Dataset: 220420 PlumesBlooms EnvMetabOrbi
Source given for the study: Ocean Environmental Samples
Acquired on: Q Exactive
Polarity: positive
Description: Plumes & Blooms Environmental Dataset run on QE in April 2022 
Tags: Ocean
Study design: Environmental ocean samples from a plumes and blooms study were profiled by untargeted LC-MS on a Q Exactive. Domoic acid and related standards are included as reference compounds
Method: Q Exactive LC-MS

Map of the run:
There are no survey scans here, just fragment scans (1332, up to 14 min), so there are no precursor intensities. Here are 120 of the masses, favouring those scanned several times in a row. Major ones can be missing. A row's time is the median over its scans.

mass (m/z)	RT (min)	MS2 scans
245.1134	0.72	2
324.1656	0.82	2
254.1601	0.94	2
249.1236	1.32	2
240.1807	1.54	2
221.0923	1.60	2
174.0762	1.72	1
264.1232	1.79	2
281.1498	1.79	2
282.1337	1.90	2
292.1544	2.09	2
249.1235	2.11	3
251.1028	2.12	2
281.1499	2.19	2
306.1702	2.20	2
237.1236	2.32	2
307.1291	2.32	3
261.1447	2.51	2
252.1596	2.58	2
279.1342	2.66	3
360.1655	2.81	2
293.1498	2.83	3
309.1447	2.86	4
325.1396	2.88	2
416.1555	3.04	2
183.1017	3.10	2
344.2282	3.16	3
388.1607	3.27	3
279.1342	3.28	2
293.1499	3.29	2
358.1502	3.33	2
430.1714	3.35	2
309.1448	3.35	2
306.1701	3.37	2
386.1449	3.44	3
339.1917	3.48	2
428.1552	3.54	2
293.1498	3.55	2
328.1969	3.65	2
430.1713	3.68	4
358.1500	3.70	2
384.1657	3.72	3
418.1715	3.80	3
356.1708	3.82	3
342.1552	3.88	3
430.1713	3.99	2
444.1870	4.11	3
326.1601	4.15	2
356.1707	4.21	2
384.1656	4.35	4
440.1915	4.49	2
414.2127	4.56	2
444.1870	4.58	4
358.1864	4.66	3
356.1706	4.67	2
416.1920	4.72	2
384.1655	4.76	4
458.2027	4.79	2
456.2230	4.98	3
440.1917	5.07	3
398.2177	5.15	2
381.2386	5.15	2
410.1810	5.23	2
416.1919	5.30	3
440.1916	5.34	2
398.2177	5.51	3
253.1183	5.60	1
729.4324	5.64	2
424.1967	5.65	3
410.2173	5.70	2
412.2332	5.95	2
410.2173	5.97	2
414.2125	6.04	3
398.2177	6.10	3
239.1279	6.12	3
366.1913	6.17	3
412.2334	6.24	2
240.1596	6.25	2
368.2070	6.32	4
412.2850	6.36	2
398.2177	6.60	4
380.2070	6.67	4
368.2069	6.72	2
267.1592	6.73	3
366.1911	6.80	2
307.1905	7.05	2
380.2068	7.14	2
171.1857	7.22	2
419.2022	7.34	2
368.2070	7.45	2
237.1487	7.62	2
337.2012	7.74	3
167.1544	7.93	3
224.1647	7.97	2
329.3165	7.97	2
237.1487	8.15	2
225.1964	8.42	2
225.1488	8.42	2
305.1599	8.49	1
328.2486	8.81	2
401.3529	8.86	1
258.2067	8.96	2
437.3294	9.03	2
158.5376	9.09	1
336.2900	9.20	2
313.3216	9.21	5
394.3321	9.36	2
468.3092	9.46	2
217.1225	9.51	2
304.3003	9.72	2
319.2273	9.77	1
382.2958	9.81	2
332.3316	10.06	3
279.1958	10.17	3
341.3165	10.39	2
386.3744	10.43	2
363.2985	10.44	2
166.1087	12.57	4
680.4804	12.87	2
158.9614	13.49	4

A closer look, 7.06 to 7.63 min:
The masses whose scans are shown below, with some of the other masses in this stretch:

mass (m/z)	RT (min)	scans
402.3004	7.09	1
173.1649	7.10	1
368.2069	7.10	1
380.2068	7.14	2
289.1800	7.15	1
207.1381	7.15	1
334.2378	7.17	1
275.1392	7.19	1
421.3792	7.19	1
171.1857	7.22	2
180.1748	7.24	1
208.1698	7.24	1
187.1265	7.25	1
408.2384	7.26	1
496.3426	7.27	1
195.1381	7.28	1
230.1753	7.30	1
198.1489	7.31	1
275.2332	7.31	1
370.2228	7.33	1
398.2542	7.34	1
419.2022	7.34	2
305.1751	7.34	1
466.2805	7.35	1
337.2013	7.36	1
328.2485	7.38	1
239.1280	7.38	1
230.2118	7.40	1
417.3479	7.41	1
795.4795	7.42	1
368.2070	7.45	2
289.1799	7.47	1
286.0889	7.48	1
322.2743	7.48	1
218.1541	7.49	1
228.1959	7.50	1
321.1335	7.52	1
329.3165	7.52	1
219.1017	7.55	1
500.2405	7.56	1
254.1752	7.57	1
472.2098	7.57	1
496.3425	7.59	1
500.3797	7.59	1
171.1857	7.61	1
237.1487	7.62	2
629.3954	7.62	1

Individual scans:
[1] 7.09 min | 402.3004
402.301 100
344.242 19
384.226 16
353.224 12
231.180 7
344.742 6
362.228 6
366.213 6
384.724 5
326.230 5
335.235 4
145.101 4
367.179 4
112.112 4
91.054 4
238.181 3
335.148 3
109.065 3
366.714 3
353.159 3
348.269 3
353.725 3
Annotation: Neutral losses: 3 H2O to 348.269. By mass alone: 112.112 C7H14N+, 109.065 C7H9O+, 91.054 C7H7+.

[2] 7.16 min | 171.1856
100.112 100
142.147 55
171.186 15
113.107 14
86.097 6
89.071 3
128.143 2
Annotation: Likely formula C10H22N2 ([M+H]+, ion C10H23N2+). Confidence 0.87.
Peaks:
- 171.186: C10H23N2+ (precursor)
- 113.107: C6H13N2+ (C4H10 lost)
- 100.112: C6H14N+ (C4H9N lost)
- 86.097: C5H12N+ (C5H11N lost)
Ranked candidates for C10H22N2 [M+H]+:
- N,N,N',N'-tetraethylethene-1,2-diamine, CCN(C=CN(CC)CC)CC 0.17
- not listed 0.83

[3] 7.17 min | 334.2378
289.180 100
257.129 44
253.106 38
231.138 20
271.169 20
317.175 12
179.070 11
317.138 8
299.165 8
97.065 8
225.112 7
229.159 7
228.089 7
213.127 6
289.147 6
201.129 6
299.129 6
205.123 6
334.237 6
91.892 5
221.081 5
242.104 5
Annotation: Composition C20H32NO3+; not identified further. Confidence 0.92.
Peaks:
- 334.237: C20H32NO3+ (precursor)
- 289.180: C18H25O3+ (C2H7N lost)
- 271.169: C18H23O2+
- 231.138: C15H19O2+
- 229.159: C16H21O+
- 205.123: C13H17O2+
- 179.070: C10H11O3+
- 97.065: C6H9O+

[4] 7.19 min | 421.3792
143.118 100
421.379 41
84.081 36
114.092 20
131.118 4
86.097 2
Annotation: The ion is best explained as C26H49N2O2+.
Peaks:
- 421.379: C26H49N2O2+ (precursor)
- 143.118: C7H15N2O+
- 131.118: C6H15N2O+
- 114.092: C6H12NO+
- 84.081: C5H10N+

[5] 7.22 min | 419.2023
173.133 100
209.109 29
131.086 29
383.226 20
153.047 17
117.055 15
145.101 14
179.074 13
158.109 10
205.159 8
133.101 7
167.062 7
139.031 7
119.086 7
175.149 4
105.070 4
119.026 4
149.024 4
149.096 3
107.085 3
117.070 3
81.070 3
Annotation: Neutral losses: HCl to 383.226. By mass alone: 173.133 C13H17+, 145.101 C11H13+, 133.101 C10H13+, 131.086 C10H11+, 119.086 C9H11+, 117.055 C5H9O3+.

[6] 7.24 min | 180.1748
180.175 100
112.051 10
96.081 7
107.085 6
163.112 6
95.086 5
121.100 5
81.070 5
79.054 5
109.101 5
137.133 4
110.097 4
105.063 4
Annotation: Likely formula C12H21N ([M+H]+, ion C12H22N+). Confidence 0.83.
Peaks:
- 180.175: C12H22N+ (precursor)
- 137.133: C10H17+ (C2H5N lost)
- 121.100: C9H13+ (C3H9N lost)
- 110.097: C7H12N+ (C5H10 lost)
- 109.101: C8H13+ (C4H9N lost)
- 107.085: C8H11+ (C4H11N lost)
- 96.081: C6H10N+ (C6H12 lost)
- 95.086: C7H11+ (C5H11N lost)
- 81.070: C6H9+ (C6H13N lost)
- 79.054: C6H7+
Ranked candidates for C12H21N [M+H]+:
- rimantadine, CC(N)C12CC3CC(CC(C3)C1)C2 0.11
- 1-azatricyclo[7.3.1.05,13]tridecane, C1CC2CCCN3CCCC(C1)C23 0.08
- tricyclo[4.3.3.01,6]dodecan-8-amine, NC1CC23CCCCC2(CCC3)C1 0.04
- not listed 0.77

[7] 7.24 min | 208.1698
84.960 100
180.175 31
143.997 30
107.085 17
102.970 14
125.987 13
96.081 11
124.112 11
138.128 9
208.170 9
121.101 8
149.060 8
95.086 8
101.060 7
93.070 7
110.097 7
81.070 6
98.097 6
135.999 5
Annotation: Best ion formula, uncertain: C13H22NO+. Some main peaks are unassigned, so the spectrum may be mixed.

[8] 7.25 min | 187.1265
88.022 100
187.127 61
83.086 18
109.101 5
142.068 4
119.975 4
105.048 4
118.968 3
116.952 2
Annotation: Tentatively 3-cyclohexyl-1,1-dimethylthiourea, CN(C)C(=S)NC1CCCCC1 (C9H18N2S, [M+H]+). Confidence 0.65.
Peaks:
- 187.127: C9H19N2S+ (precursor)
- 142.068: C7H12NS+ (C2H7N lost)
- 109.101: C8H13+ (CH6N2S lost)
- 88.022: C3H6NS+ (C6H13N lost)
- 83.086: C6H11+
Ranked candidates for C9H18N2S [M+H]+:
- 3-cyclohexyl-1,1-dimethylthiourea, CN(C)C(=S)NC1CCCCC1 0.65
- not listed 0.35

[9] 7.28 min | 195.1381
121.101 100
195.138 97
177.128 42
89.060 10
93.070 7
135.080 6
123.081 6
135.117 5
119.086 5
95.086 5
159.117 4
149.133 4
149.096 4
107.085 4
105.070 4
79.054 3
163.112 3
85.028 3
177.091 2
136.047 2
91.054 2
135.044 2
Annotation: Composition C12H19O2+; not identified further. Confidence 1.00.
Peaks:
- 195.138: C12H19O2+ (precursor)
- 177.128: C12H17O+ (H2O lost)
- 159.117: C12H15+ (2 H2O lost)
- 149.133: C11H17+ (CH2O2 lost)
- 135.117: C10H15+ (C2H4O2 lost)
- 135.080: C9H11O+ (C3H8O lost)
- 123.081: C8H11O+ (C4H8O lost)
- 121.101: C9H13+ (C3H6O2 lost)
- 119.086: C9H11+ (C3H8O2 lost)
- 95.086: C7H11+
- 93.070: C7H9+

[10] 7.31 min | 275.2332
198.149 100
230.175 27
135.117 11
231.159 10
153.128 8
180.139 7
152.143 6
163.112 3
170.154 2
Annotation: Best ion formula, uncertain: C14H31N2O3+. Confidence 0.67.
Peaks:
- 230.175: C12H24NO3+ (C2H7N lost)
- 198.149: C11H20NO2+
- 180.139: C11H18NO+
- 135.117: C10H15+

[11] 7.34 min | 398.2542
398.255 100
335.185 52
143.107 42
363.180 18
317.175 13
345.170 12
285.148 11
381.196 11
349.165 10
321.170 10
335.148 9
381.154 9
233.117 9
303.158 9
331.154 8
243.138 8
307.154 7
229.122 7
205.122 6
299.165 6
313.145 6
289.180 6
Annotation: Best ion formula, uncertain: C21H36NO6+. Confidence 0.72.
Peaks:
- 398.255: C21H36NO6+ (precursor)
- 335.185: C19H27O5+
- 321.170: C18H25O5+
- 317.175: C19H25O4+
- 303.158: C18H23O4+
- 299.165: C19H23O3+
- 289.180: C18H25O3+
- 285.148: C18H21O3+
- 205.122: C13H17O2+
- 143.107: C8H15O2+

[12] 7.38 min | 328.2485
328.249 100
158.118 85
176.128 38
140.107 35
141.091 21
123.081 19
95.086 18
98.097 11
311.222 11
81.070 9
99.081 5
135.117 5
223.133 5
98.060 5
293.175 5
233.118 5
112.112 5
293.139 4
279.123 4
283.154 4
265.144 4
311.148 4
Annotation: Composition C18H34NO4+; not identified further. Confidence 1.00.
Peaks:
- 328.249: C18H34NO4+ (precursor)
- 311.222: C18H31O4+ (NH3 lost)
- 176.128: C8H18NO3+
- 158.118: C8H16NO2+
- 141.091: C8H13O2+
- 140.107: C8H14NO+
- 135.117: C10H15+
- 123.081: C8H11O+
- 112.112: C7H14N+
- 99.081: C6H11O+
- 98.097: C6H12N+
- 98.060: C5H8NO+
- 95.086: C7H11+
- 81.070: C6H9+

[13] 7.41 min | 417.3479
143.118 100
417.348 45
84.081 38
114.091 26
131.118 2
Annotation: Level 4: C26H44N2O2 | [M+H]+.
Peaks:
- 417.348: C26H45N2O2+ (precursor)
- 143.118: C7H15N2O+
- 114.091: C6H12NO+
- 84.081: C5H10N+

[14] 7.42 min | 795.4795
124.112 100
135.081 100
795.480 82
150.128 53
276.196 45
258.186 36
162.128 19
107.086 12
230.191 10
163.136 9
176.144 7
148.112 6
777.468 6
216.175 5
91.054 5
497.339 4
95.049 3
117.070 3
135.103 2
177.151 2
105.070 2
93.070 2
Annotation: By mass alone: 162.128 C11H16N+, 150.128 C10H16N+, 148.112 C10H14N+, 135.081 C9H11O+, 124.112 C8H14N+, 107.086 C8H11+.

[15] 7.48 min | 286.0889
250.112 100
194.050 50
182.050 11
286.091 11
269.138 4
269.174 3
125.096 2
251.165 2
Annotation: Likely formula C11H16ClN5S ([M+H]+, ion C11H17ClN5S+). Confidence 0.73.
Peaks:
- 286.091: C11H17ClN5S+ (precursor)
- 250.112: C11H16N5S+ (HCl lost)
- 194.050: C7H8N5S+ (C4H9Cl lost)
- 182.050: C6H8N5S+

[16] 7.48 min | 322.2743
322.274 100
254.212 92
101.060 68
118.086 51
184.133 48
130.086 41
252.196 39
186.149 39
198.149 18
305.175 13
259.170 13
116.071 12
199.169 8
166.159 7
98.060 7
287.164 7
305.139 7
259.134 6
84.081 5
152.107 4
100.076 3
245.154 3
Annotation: Likely formula C20H35NO2 ([M+H]+, ion C20H36NO2+). Confidence 0.89.
Peaks:
- 322.274: C20H36NO2+ (precursor)
- 254.212: C15H28NO2+ (C5H8 lost)
- 252.196: C15H26NO2+ (C5H10 lost)
- 199.169: C12H23O2+
- 198.149: C11H20NO2+
- 186.149: C10H20NO2+
- 184.133: C10H18NO2+
- 166.159: C11H20N+
- 152.107: C9H14NO+
- 130.086: C6H12NO2+
- 118.086: C5H12NO2+
- 116.071: C5H10NO2+
- 101.060: C5H9O2+
- 98.060: C5H8NO+
- 84.081: C5H10N+

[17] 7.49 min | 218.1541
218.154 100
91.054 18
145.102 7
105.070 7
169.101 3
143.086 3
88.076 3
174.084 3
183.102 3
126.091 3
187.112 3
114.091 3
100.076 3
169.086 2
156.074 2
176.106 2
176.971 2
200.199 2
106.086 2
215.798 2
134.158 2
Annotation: Likely formula C14H19NO ([M+H]+, ion C14H20NO+). Confidence 0.70.
Peaks:
- 218.154: C14H20NO+ (precursor)
- 187.112: C13H15O+ (CH5N lost)
- 176.106: C11H14NO+ (C3H6 lost)
- 169.101: C13H13+
- 145.102: C11H13+ (C3H7NO lost)
- 143.086: C11H11+ (C3H9NO lost)
- 126.091: C7H12NO+ (C7H8 lost)
- 114.091: C6H12NO+
- 105.070: C8H9+
- 100.076: C5H10NO+
- 91.054: C7H7+
- 88.076: C4H10NO+

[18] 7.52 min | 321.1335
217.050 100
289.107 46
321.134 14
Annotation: Likely formula C17H20O6 ([M+H]+, ion C17H21O6+). Confidence 0.94.
Peaks:
- 321.134: C17H21O6+ (precursor)
- 289.107: C16H17O5+ (CH4O lost)
- 217.050: C12H9O4+

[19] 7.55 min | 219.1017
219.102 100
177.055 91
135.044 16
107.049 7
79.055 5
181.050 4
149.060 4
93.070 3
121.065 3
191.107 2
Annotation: Composition C13H15O3+; not identified further. Confidence 1.00.
Peaks:
- 219.102: C13H15O3+ (precursor)
- 177.055: C10H9O3+ (C3H6 lost)
- 149.060: C9H9O2+ (C4H6O lost)
- 135.044: C8H7O2+ (C5H8O lost)
- 107.049: C7H7O+
- 79.055: C6H7+

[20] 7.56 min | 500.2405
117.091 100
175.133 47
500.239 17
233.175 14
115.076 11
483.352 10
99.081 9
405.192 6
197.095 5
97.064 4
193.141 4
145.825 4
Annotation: By mass alone: 117.091 C6H13O2+, 115.076 C6H11O2+, 99.081 C6H11O+.

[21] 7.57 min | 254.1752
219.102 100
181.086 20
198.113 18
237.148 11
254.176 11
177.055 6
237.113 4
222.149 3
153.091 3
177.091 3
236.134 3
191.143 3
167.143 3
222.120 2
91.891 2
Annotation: Composition C14H24NO3+; not identified further. This ion alone may not settle the call. Some main peaks are unassigned, so the spectrum may be mixed.

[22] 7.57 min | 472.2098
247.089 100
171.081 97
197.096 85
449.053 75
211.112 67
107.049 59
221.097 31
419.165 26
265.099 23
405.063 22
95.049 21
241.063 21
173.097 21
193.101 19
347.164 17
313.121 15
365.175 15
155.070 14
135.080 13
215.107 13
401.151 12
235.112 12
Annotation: Best ion formula, uncertain: C23H35ClNO7+. Confidence 0.65.
Peaks:
- 401.151: C23H26ClO4+
- 365.175: C20H28ClNO3+•
- 313.121: C16H22ClO4+
- 265.099: C15H18ClO2+
- 247.089: C15H16ClO+
- 241.063: C12H14ClO3+
- 235.112: C17H15O+
- 221.097: C16H13O+
- 215.107: C14H15O2+
- 211.112: C15H15O+
- 197.096: C14H13O+
- 193.101: C15H13+
- 173.097: C12H13O+
- 171.081: C12H11O+
- 155.070: C8H11O3+
- 135.080: C9H11O+
- 107.049: C7H7O+
- 95.049: C6H7O+

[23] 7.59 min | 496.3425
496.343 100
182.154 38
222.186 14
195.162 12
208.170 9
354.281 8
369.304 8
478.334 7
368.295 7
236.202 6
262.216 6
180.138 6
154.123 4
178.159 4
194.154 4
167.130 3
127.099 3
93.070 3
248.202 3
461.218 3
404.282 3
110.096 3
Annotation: Composition C31H46NO4+; not identified further. Confidence 0.91.
Peaks:
- 496.343: C31H46NO4+ (precursor)
- 369.304: C25H39NO+•
- 368.295: C25H38NO+
- 262.216: C17H28NO+
- 248.202: C16H26NO+
- 236.202: C15H26NO+
- 222.186: C14H24NO+
- 208.170: C13H22NO+
- 194.154: C12H20NO+
- 182.154: C11H20NO+
- 180.138: C11H18NO+
- 178.159: C12H20N+
- 154.123: C9H16NO+
- 110.096: C7H12N+
- 93.070: C7H9+

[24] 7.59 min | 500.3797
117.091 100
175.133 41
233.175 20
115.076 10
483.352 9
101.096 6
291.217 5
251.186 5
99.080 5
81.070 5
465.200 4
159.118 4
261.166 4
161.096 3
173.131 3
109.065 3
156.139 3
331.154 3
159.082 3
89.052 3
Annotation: [M+NH4]+ of C24H50O9, probably PPG (8), CC(O)COC(C)COC(C)COC(C)COC(C)COC(C)COC(C)COC(C)CO. Confidence 0.76.
Peaks:
- 483.352: C24H51O9+ (NH3 lost)
- 251.186: C12H27O5+
- 233.175: C12H25O4+
- 175.133: C9H19O3+
- 117.091: C6H13O2+
- 115.076: C6H11O2+
- 101.096: C6H13O+
- 99.080: C6H11O+
- 81.070: C6H9+
Ranked candidates for C24H50O9 [M+NH4]+:
- PPG (8), CC(O)COC(C)COC(C)COC(C)COC(C)COC(C)COC(C)COC(C)CO 0.76
- OCCCOCCCOCCCOCCCOCCCOCCCOCCCOCCCO 0.05
- CC(O)COC(C)COC(C)COC(C)COCC(C)OCC(C)OCC(C)OCC(C)O 0.04
- not listed 0.15

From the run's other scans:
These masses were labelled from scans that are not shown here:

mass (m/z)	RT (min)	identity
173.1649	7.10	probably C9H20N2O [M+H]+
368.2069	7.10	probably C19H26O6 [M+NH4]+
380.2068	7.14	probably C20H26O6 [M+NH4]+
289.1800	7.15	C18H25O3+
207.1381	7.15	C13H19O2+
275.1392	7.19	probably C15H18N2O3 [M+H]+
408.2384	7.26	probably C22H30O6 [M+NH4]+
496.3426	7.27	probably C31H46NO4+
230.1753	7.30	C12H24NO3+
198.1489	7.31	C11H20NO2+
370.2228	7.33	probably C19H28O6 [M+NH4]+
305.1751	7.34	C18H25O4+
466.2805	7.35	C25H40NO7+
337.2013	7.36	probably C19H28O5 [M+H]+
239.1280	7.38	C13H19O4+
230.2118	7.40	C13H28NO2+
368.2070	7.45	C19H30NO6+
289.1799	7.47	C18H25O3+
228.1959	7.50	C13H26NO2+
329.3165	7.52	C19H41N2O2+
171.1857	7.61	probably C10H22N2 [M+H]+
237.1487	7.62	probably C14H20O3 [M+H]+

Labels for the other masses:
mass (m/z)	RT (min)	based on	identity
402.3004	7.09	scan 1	no label
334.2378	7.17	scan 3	C20H32NO3+
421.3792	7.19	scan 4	C26H49N2O2+
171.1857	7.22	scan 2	probably C10H22N2 [M+H]+
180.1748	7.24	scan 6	probably C12H21N [M+H]+
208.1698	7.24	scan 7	tentatively C13H22NO+ (the spectrum may be mixed)
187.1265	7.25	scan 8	tentatively 3-cyclohexyl-1,1-dimethylthiourea, C9H18N2S [M+H]+
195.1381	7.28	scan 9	C12H19O2+
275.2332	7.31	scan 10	tentatively C14H31N2O3+
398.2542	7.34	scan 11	tentatively C21H36NO6+
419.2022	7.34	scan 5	no label
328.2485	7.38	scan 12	C18H34NO4+
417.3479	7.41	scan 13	probably C26H44N2O2 [M+H]+
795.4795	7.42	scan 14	no label
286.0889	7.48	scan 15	probably C11H16ClN5S [M+H]+
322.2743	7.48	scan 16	probably C20H35NO2 [M+H]+
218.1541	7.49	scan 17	probably C14H19NO [M+H]+
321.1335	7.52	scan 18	probably C17H20O6 [M+H]+
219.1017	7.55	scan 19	C13H15O3+
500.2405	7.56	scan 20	no label
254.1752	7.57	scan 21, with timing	probably [M+NH4]+ of the molecule that gives 237.1487 (C14H20O3)
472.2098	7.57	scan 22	tentatively C23H35ClNO7+
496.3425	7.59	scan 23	C31H46NO4+
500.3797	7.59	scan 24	likely PPG (8), C24H50O9 [M+NH4]+, usually a lab contaminant
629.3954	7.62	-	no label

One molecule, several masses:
- At 7.62 min, 2 masses probably come from one molecule, C14H20O3: 237.1487 [M+H]+ and 254.1752 [M+NH4]+.